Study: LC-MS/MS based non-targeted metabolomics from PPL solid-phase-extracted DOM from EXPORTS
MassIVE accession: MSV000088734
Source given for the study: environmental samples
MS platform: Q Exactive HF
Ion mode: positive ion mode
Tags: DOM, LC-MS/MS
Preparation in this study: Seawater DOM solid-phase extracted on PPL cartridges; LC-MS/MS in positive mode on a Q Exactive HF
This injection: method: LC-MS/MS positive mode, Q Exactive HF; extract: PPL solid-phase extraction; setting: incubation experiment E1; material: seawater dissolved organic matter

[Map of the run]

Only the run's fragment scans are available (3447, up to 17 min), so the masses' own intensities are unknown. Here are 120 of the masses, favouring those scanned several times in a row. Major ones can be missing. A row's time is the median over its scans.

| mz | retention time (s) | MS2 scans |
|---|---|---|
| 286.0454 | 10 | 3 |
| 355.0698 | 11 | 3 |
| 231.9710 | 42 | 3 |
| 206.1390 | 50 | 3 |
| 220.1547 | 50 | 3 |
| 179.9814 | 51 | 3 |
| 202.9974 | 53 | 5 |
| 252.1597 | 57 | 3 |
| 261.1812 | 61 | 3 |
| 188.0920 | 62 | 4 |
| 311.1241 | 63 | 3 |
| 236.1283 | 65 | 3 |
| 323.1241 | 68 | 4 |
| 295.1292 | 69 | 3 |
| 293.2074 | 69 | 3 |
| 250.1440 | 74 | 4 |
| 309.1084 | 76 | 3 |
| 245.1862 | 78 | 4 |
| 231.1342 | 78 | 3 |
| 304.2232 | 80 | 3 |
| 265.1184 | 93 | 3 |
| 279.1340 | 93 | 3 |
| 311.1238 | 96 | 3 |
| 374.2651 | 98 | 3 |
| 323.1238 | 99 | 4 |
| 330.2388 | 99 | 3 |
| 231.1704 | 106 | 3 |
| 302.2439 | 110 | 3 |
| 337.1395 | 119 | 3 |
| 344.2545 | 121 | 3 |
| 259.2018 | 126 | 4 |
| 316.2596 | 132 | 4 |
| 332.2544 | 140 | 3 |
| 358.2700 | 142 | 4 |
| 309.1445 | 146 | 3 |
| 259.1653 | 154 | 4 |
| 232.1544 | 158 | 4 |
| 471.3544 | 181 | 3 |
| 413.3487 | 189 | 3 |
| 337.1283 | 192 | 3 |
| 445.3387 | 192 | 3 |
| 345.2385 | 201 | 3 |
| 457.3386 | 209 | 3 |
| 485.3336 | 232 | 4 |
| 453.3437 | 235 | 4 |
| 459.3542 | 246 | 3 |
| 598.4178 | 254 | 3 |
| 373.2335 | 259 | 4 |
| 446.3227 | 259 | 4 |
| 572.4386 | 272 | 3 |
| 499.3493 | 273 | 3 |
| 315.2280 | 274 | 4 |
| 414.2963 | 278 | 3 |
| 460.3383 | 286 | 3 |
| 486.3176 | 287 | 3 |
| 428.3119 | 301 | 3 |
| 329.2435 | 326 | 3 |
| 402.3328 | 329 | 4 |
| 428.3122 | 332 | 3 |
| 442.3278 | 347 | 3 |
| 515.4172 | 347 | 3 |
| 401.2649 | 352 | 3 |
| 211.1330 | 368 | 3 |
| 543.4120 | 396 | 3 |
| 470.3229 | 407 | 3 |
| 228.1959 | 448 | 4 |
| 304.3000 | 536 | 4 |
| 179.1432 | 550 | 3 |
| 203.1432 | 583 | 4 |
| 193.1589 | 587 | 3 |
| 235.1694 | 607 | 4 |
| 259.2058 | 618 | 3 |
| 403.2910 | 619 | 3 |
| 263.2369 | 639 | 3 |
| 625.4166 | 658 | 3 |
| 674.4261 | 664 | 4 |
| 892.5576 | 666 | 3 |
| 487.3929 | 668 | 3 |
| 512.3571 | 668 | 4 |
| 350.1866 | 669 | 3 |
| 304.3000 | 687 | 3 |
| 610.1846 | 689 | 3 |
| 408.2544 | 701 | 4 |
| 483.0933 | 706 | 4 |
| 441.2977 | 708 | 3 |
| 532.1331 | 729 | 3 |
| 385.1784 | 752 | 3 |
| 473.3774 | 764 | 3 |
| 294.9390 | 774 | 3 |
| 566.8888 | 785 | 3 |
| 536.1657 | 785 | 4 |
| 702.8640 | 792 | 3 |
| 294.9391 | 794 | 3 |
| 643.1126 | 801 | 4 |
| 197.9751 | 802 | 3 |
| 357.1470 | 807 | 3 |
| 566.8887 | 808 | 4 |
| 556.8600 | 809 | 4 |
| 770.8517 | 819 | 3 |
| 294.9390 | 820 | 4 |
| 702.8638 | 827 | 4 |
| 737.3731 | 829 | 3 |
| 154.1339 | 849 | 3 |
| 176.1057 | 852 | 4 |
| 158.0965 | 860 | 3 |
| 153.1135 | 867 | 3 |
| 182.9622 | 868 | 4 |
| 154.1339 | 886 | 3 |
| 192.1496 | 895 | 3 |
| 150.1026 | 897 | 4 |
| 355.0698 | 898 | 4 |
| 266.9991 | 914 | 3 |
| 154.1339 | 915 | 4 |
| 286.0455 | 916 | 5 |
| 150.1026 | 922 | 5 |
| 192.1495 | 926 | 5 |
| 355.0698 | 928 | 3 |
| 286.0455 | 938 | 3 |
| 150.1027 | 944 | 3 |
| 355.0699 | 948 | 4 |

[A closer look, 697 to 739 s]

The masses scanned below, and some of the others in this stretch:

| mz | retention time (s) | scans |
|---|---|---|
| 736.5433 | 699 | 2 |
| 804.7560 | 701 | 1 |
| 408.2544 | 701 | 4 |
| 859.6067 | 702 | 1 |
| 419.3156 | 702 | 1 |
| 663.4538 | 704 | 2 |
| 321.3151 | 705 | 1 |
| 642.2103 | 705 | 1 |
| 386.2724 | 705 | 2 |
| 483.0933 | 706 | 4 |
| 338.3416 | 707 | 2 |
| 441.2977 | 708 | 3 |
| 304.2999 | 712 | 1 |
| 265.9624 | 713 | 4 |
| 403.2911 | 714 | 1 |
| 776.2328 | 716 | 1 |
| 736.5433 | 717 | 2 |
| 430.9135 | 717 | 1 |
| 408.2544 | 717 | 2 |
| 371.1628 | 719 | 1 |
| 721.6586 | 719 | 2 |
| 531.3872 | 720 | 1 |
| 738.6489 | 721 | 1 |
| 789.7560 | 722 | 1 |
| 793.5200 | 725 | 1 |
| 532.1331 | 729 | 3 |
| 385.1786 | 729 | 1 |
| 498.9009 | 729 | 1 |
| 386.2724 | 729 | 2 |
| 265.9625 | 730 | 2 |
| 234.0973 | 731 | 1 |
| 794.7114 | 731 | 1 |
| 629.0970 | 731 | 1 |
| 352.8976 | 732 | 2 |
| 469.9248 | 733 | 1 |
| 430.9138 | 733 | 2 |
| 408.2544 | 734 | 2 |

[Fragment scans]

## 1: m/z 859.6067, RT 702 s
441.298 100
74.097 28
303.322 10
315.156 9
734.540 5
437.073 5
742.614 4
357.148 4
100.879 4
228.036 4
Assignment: [2M+Na]+ of C26H42O4; a weak lead is Diisononyl phthalate, CC(C)CCCCCCOC(=O)c1ccccc1C(=O)OCCCCCCC(C)C or something close to it. Confidence 0.53. Likely class: Benzene and substituted derivatives. Another ion of the same compound would help confirm this.
Annotated peaks:
m/z 357.148 C22H22NaO3+
m/z 441.298 C26H42NaO4+

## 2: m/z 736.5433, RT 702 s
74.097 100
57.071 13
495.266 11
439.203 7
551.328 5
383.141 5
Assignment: By mass alone: 74.097 C4H12N+, 57.071 C4H9+. Ranked ion formulas (unconfirmed): C46H75NO4P+, score 0.16.

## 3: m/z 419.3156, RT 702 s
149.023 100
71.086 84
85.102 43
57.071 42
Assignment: C26H43O4+; most likely C26H42O4 as [M+H]+. No structure assigned. Confidence 0.99. Likely class: Benzene and substituted derivatives.
Annotated peaks:
m/z 57.071 C4H9+
m/z 71.086 C5H11+
m/z 85.102 C6H13+
m/z 149.023 C8H5O3+

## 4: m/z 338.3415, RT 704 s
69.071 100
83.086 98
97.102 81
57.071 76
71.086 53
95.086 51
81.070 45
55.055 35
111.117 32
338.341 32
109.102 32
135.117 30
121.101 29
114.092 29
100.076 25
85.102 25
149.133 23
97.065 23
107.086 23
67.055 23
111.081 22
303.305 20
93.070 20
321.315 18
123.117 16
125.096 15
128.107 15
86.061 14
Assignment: C22H44NO+; most likely C22H43NO as [M+H]+. No structure assigned. Confidence 0.94. Likely class: Fatty Acyls.
Annotated peaks:
m/z 55.055 C4H7+
m/z 57.071 C4H9+
m/z 67.055 C5H7+
m/z 69.071 C5H9+
m/z 71.086 C5H11+
m/z 81.070 C6H9+
m/z 83.086 C6H11+
m/z 85.102 C6H13+
m/z 86.061 C4H8NO+
m/z 93.070 C7H9+
m/z 95.086 C7H11+
m/z 97.065 C6H9O+
m/z 97.102 C7H13+
m/z 100.076 C5H10NO+
m/z 107.086 C8H11+
m/z 109.102 C8H13+
m/z 111.081 C7H11O+
m/z 111.117 C8H15+
m/z 114.092 C6H12NO+
m/z 121.101 C9H13+
m/z 123.117 C9H15+
m/z 125.096 C8H13O+
m/z 128.107 C7H14NO+
m/z 135.117 C10H15+
m/z 149.133 C11H17+
m/z 303.305 C22H39+ (H2O + NH3 lost)
m/z 321.315 C22H41O+ (NH3 lost)
m/z 338.341 C22H44NO+ precursor

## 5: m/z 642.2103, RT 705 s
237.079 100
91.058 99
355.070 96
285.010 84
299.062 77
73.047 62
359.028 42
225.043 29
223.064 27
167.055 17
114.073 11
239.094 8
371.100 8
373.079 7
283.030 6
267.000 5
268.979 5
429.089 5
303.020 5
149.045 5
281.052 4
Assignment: Reads as siloxane background ion. Confidence 0.95.

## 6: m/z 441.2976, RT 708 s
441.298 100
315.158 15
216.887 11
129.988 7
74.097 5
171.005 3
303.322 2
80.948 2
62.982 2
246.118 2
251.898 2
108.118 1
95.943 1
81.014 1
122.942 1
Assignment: C26H42NaO4+; most likely C26H42O4 as [M+Na]+. No structure assigned.

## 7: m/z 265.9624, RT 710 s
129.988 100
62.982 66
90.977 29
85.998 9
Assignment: Reads as inorganic or metal-containing ion. Confidence 0.80.

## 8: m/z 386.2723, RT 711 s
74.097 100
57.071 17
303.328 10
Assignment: Ranked ion formulas (unconfirmed): C21H40NO3S+, score 0.63. If right, neutral C21H39NO3S, [M+H]+. If C21H40NO3S+: peaks explained: 74.097 C4H12N+, 57.071 C4H9+.

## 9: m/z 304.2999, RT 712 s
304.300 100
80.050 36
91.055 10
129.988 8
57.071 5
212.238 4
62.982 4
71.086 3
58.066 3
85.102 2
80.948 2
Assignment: Cetylpyridinium, CCCCCCCCCCCCCCCC[n+]1ccccc1 or a close isomer (C21H38N, [M]+). Confidence 0.92. Likely class: Pyridines and derivatives.
Annotated peaks:
m/z 57.071 C4H9+
m/z 58.066 C3H8N+
m/z 71.086 C5H11+
m/z 80.050 C5H6N+
m/z 85.102 C6H13+
m/z 91.055 C7H7+
m/z 212.238 C14H30N+ (C7H8 lost)
m/z 304.300 C21H38N+ precursor

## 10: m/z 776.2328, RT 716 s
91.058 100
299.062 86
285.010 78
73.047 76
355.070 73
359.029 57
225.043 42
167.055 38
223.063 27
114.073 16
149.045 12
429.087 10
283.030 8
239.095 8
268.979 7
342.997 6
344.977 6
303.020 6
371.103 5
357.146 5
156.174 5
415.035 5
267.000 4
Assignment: Reads as siloxane background ion. Confidence 0.95.

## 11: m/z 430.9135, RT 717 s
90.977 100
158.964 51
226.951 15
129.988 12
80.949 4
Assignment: Reads as salt cluster ion. Confidence 0.84.

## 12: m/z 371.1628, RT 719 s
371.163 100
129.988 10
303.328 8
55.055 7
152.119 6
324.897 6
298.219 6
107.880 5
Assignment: Reads as siloxane background ion. A better scan would help confirm this. Confidence 0.93.

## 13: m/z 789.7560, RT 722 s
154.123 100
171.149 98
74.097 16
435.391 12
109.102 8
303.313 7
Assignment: By mass alone: 171.149 C9H19N2O+, 154.123 C9H16NO+, 109.102 C8H13+, 74.097 C4H12N+.

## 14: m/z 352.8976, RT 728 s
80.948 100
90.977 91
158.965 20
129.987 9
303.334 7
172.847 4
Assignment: Reads as inorganic or metal-containing ion. Confidence 0.80.

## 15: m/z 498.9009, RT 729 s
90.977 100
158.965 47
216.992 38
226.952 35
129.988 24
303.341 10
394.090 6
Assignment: Reads as salt cluster ion. Confidence 0.96.

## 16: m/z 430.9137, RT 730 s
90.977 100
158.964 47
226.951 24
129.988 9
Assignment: Reads as salt cluster ion. Confidence 0.84.

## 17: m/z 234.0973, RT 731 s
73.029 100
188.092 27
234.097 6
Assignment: The ion is C9H16NO6+. Confidence 0.99. Likely class: Carboxylic acids and derivatives.
Chance of each structure for C9H15NO6 [M+H]+:
2-[bis(2-formyloxyethyl)amino]ethyl formate, O=COCCN(CCOC=O)CCOC=O, p=0.42
3-[bis(2-formyloxyethyl)amino]propanoic acid, O=COCCN(CCOC=O)CCC(=O)O, p=0.05
3-[bis(2-carboxyethyl)amino]propanoic acid, O=C(O)CCN(CCC(=O)O)CCC(=O)O, p=0.04
something else, p=0.49
Annotated peaks:
m/z 73.029 C3H5O2+
m/z 188.092 C8H14NO4+ (CH2O2 lost)
m/z 234.097 C9H16NO6+ precursor

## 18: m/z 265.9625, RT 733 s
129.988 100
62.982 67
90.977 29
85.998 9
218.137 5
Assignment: Reads as inorganic or metal-containing ion. Confidence 0.80.

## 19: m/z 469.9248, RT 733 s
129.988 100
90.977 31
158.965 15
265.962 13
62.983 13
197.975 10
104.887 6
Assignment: Reads as inorganic or metal-containing ion. Confidence 0.80.

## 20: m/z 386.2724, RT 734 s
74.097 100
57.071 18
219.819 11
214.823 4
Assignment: Ranked ion formulas (unconfirmed): C21H40NO3S+, score 0.56. If right, neutral C21H39NO3S, [M+H]+. If C21H40NO3S+: peaks explained: 74.097 C4H12N+, 57.071 C4H9+.

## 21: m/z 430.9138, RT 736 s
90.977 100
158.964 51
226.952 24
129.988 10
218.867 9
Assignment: Reads as salt cluster ion. Confidence 0.84.

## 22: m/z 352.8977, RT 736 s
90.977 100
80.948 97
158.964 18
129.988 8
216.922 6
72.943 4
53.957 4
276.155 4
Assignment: Reads as inorganic or metal-containing ion. Confidence 0.80.

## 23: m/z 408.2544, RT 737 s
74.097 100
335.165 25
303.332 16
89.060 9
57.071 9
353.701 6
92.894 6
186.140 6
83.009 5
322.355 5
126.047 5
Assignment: By mass alone: 89.060 C4H9O2+, 74.097 C4H12N+. Ranked ion formulas (unconfirmed): C26H34NO3+, score 0.41.

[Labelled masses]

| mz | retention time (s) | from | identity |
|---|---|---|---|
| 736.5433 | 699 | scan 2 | unknown |
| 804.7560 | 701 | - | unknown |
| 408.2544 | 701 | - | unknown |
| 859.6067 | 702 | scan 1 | tentatively Diisononyl phthalate or an isomer, C26H42O4 [2M+Na]+, usually a lab contaminant |
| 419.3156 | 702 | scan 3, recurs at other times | probably C26H42O4 [M+H]+ (perhaps background, or a peak's tail) |
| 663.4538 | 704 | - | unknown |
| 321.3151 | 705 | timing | probably [M+H-NH3]+ of the molecule that gives 338.3416 (C22H43NO) |
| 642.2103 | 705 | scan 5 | probably a siloxane background ion |
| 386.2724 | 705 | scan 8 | unknown |
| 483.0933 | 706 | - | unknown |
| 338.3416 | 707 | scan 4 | probably C22H43NO [M+H]+ |
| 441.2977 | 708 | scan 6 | probably C26H42O4 [M+Na]+ |
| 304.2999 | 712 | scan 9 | Cetylpyridinium or an isomer, C21H38N [M]+, usually a lab contaminant |
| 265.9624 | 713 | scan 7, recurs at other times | probably an inorganic or metal-containing ion (perhaps background, or a peak's tail) |
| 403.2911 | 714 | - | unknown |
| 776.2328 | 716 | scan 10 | probably a siloxane background ion |
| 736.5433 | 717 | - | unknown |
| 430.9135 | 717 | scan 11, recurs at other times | probably a salt cluster ion (perhaps background, or a peak's tail) |
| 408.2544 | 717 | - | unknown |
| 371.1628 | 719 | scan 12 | probably a siloxane background ion |
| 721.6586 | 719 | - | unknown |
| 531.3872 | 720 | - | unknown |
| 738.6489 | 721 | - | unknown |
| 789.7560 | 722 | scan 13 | unknown |
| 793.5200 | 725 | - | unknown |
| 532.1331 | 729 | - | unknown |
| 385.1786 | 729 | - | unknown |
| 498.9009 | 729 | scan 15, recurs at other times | probably a salt cluster ion (perhaps background, or a peak's tail) |
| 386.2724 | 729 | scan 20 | unknown |
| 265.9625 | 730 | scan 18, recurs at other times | probably an inorganic or metal-containing ion (perhaps background, or a peak's tail) |
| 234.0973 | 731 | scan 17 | C9H16NO6+ |
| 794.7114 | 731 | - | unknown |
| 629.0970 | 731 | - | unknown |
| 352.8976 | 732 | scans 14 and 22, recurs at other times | probably an inorganic or metal-containing ion (perhaps background, or a peak's tail) |
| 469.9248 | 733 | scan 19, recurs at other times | probably an inorganic or metal-containing ion (perhaps background, or a peak's tail) |
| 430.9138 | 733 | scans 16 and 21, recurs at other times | probably a salt cluster ion (perhaps background, or a peak's tail) |
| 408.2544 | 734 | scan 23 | unknown |

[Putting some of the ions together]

- At 707 s, 2 masses probably come from one molecule, C22H43NO: 338.3416 [M+H]+ and 321.3151 [M+H-NH3]+.